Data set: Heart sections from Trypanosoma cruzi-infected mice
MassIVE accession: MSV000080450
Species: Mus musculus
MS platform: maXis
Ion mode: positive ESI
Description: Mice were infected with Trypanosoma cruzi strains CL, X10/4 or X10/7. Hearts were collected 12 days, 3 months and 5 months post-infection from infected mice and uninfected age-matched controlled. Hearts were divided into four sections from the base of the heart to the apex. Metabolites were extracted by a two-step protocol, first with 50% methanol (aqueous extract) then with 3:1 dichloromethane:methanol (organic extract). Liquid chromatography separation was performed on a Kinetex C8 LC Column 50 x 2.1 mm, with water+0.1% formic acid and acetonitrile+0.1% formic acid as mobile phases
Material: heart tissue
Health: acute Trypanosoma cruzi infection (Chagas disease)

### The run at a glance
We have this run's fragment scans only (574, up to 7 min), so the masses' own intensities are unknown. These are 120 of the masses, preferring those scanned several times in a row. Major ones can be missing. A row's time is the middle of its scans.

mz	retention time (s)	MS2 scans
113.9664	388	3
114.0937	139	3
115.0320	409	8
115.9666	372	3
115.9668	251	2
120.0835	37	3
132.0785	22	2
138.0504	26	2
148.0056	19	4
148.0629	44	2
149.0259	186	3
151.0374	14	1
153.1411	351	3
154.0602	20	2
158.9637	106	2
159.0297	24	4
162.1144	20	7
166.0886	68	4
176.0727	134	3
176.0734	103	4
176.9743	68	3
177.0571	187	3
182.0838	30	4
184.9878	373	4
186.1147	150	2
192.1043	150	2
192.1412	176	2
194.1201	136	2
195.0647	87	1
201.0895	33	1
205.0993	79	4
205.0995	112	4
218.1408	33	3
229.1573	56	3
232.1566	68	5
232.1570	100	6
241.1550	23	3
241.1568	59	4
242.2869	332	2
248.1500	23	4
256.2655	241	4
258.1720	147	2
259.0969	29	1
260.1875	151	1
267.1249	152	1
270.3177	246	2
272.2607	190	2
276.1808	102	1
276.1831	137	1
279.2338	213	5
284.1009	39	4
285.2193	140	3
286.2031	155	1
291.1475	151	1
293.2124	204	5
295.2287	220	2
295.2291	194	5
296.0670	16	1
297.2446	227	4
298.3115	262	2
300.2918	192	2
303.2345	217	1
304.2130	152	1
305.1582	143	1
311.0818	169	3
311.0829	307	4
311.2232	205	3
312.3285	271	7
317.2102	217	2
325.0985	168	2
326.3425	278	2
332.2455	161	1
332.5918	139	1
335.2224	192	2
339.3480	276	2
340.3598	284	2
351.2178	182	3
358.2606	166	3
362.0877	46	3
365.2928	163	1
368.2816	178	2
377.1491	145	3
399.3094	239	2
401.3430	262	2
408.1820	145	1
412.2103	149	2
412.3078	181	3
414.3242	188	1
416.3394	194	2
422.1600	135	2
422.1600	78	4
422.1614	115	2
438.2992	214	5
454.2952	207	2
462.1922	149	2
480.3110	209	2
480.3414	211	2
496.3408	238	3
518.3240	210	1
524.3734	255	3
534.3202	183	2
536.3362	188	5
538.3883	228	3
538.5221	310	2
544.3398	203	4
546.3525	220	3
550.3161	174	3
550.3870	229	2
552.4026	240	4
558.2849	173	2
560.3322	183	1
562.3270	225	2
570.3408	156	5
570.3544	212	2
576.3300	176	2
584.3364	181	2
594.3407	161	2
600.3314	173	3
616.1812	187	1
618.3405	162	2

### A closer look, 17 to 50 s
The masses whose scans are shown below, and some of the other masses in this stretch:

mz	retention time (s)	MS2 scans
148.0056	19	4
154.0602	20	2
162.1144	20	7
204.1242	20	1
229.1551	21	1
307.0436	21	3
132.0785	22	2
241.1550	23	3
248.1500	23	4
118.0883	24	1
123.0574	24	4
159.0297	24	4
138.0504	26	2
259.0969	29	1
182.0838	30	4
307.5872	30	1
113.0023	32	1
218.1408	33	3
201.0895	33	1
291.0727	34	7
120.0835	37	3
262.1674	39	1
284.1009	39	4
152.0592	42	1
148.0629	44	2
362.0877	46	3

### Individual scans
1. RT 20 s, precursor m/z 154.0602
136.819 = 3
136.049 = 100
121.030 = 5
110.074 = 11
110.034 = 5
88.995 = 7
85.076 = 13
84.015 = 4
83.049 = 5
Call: C6H8N3O2+; most likely C6H7N3O2 as [M+H]+. No structure assigned. This scan alone may not settle the call.
Fragment ions: 83.049 C5H7O+ (CHN3O lost); 110.034 C4H4N3O+ (C2H4O lost); 136.049 C6H6N3O+ (H2O lost)

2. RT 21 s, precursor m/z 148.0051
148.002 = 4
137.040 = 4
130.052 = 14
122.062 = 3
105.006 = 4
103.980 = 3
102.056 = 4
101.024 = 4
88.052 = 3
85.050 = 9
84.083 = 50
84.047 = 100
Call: Ion formula probably C4H6NO3S+. This scan alone may not settle the call. Some main peaks are unassigned, so the spectrum may be mixed.

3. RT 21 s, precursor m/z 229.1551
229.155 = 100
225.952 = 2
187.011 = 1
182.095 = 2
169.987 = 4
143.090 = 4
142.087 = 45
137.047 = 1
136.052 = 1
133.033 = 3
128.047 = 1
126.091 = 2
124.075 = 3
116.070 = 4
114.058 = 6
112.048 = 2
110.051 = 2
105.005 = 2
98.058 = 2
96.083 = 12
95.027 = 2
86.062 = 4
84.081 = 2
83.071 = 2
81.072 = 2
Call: Ion formula probably C11H21N2O3+. The call may need more than this one scan.
Fragment ions: 116.070 C5H10NO2+ (C6H11NO lost); 124.075 C7H10NO+ (C4H11NO2 lost); 126.091 C7H12NO+ (C4H9NO2 lost); 142.087 C7H12NO2+ (C4H9NO lost); 229.155 precursor
Candidates for C11H20N2O3 [M]+, with the chance of each: 0.36 Tmap, CC(C(=O)N1CCCC1C(=O)[O-])[N+](C)(C)C; 0.64 other

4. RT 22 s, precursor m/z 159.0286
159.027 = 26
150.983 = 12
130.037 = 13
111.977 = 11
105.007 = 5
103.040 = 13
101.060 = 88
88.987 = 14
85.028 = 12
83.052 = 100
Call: Ion formula probably C6H7O5+. The call may need more than this one scan. Some main peaks are unassigned, so the spectrum may be mixed.

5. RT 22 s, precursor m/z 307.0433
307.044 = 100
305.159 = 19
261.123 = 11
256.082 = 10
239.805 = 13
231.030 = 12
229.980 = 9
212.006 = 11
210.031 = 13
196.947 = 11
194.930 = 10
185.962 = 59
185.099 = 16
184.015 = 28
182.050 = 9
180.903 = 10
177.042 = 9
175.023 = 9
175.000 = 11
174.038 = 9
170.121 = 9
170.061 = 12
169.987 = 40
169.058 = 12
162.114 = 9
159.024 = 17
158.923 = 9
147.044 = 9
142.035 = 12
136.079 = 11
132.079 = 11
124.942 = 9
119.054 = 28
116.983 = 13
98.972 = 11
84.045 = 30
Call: Mass differences fit C5H8O4 to 175.000. Small ions: 84.045 C4H6NO+. No confident formula. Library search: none.

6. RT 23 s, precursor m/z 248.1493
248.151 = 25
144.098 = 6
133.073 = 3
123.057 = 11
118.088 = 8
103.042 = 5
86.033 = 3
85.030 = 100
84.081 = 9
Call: Ion formula probably C11H22NO5+. This scan alone may not settle the call. Some main peaks are unassigned, so the spectrum may be mixed.

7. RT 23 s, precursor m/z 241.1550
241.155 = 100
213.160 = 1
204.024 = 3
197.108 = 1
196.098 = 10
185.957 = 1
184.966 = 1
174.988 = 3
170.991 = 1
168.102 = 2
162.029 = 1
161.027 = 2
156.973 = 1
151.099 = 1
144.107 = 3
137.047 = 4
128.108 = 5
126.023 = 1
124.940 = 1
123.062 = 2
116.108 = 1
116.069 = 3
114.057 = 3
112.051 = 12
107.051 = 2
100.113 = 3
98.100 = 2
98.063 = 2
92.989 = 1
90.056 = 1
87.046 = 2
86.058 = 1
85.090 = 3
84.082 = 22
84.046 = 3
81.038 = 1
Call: C12H21N2O3+; most likely C12H20N2O3 as [M+H]+. No structure assigned. This scan alone may not settle the call.
Fragment ions: 84.082 C5H10N+ (C7H11NO3 lost); 90.056 C3H8NO2+ (C9H13NO lost); 100.113 C6H14N+ (C6H7NO3 lost); 116.069 C5H10NO2+ (C7H11NO lost); 116.108 C6H14NO+ (C6H7NO2 lost); 128.108 C7H14NO+ (C5H7NO2 lost); 168.102 C9H14NO2+ (C3H7NO lost); 196.098 C10H14NO3+ (C2H7N lost); 213.160 C11H21N2O2+ (CO lost); 241.155 precursor

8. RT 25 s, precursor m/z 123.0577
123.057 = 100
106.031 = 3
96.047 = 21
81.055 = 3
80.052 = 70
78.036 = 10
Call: Ion formula probably C4H12O2P+. Possibly formed in the source. Some main peaks are unassigned, so the spectrum may be mixed.

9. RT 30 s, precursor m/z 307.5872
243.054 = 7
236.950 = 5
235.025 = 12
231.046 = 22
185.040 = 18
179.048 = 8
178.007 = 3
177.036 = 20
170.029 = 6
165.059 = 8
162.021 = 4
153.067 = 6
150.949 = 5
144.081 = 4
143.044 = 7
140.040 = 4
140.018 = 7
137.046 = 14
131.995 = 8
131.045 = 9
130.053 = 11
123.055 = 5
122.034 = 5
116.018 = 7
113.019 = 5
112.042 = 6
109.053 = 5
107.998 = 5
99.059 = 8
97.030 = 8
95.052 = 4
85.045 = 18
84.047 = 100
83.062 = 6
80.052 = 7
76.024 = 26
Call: Small ions: 97.030 C5H5O2+, 83.062 C4H7N2+. No confident formula. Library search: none.

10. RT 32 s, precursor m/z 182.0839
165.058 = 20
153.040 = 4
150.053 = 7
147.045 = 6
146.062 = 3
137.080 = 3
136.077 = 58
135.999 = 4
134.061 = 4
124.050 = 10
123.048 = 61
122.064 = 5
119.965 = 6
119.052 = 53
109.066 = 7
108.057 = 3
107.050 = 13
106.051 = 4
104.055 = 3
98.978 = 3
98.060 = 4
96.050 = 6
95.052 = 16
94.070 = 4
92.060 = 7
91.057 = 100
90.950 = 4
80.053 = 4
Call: Mass differences fit NH3 to 165.058, CH2O2 to 136.077. No confident formula. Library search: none.

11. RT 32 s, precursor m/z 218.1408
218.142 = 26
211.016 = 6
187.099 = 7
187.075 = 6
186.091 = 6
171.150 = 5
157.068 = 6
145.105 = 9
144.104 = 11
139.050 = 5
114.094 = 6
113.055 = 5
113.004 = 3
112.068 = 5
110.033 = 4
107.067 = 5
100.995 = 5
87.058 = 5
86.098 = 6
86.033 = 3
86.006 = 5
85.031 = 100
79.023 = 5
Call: Ion formula probably C10H20NO4+. Some main peaks are unassigned, so the spectrum may be mixed.

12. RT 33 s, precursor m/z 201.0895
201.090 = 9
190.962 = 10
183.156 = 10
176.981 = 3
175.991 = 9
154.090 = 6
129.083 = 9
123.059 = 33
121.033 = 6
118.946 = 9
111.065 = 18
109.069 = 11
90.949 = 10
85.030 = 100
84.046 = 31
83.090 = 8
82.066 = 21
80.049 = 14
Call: Small ions: 111.065 C4H7N4+, 84.046 C4H6NO+, 82.066 C5H8N+. No confident formula. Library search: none.

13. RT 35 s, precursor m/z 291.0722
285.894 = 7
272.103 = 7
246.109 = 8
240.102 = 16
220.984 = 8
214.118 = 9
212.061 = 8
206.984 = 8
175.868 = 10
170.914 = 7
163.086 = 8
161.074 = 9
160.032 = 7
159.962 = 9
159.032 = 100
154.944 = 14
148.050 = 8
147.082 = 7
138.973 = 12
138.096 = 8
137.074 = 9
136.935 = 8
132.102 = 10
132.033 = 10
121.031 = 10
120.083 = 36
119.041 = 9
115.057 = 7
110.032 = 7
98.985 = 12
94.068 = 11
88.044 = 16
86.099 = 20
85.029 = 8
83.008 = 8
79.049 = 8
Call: Ion formula probably C10H12N4NaO5+. This scan alone may not settle the call. Some main peaks are unassigned, so the spectrum may be mixed.

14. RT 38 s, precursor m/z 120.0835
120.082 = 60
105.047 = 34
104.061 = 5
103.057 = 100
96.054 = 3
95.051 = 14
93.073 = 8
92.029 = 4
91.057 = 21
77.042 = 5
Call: Mass differences fit NH3 to 103.057. No confident formula. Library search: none.

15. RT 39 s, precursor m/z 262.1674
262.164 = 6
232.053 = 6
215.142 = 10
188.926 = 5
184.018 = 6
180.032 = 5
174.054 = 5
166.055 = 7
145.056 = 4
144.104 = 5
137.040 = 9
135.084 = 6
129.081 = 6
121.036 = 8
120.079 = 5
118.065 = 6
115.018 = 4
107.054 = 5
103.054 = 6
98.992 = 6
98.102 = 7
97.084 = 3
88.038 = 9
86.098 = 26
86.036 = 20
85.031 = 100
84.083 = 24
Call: Ion formula probably C12H24NO5+. This scan alone may not settle the call. Some main peaks are unassigned, so the spectrum may be mixed.

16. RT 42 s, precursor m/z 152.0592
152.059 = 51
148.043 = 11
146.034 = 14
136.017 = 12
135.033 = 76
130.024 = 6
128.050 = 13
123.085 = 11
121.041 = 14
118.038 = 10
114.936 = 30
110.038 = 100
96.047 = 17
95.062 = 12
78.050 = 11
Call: Mass differences fit NH3 to 135.033. Small ions: 95.062 C5H7N2+. No confident formula. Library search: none.

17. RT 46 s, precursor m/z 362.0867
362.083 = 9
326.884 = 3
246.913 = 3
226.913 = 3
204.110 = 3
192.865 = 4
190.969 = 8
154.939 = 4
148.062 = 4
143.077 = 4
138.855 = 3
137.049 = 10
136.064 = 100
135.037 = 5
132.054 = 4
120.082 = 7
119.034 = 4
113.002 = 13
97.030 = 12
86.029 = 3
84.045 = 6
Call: C11H17N5O7P+; most likely C11H16N5O7P as [M+H]+. No structure assigned.
Fragment ions: 84.045 C4H6NO+; 97.030 C5H5O2+; 120.082 C8H10N+; 362.083 precursor
Candidates for C11H16N5O7P [M+H]+, with the chance of each: 0.09 COP(=O)(O)OCC1OC(n2cnc3c(N)ncnc32)C(O)C1O; 0.07 2'-O-methyladenosine 5'-monophosphate, COC1C(O)C(COP(=O)(O)O)OC1n1cnc2c(N)ncnc21; 0.06 COP(=O)(O)OC1C(CO)OC(n2cnc3c(N)ncnc32)C1O; 0.06 Nc1ncnc2c1ncn2C1OC(CO)C(OCP(=O)(O)O)C1O; 0.05 COCC1OC(n2cnc3c(N)ncnc32)C(O)C1OP(=O)(O)O; 0.67 other

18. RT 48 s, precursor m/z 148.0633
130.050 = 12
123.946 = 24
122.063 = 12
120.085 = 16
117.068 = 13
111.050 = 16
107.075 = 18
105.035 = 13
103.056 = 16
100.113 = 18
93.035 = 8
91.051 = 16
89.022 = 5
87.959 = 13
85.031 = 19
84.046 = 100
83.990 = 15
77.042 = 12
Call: Mass differences fit CH2O2 + H2O to 84.046. No confident formula. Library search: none.

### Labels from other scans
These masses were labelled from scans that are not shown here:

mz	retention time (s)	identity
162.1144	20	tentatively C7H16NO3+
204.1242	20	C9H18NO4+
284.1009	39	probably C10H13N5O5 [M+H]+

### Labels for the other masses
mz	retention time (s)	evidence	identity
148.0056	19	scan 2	tentatively C4H6NO3S+ (the spectrum may be mixed)
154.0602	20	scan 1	probably C6H7N3O2 [M+H]+
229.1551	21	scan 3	tentatively C11H21N2O3+
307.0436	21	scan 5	no label
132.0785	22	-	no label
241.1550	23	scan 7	probably C12H20N2O3 [M+H]+
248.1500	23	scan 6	tentatively C11H22NO5+ (the spectrum may be mixed)
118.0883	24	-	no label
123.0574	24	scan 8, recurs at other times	tentatively C4H12O2P+ (the spectrum may be mixed) (perhaps background, or a peak's tail)
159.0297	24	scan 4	tentatively C6H7O5+ (the spectrum may be mixed)
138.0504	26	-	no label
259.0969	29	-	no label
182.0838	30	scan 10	no label
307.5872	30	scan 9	no label
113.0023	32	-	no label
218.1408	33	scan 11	tentatively C10H20NO4+ (the spectrum may be mixed)
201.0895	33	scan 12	no label
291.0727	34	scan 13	tentatively C10H12N4NaO5+ (the spectrum may be mixed)
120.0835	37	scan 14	no label
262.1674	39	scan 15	tentatively C12H24NO5+ (the spectrum may be mixed)
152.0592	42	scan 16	no label
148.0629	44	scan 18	no label
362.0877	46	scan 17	probably C11H16N5O7P [M+H]+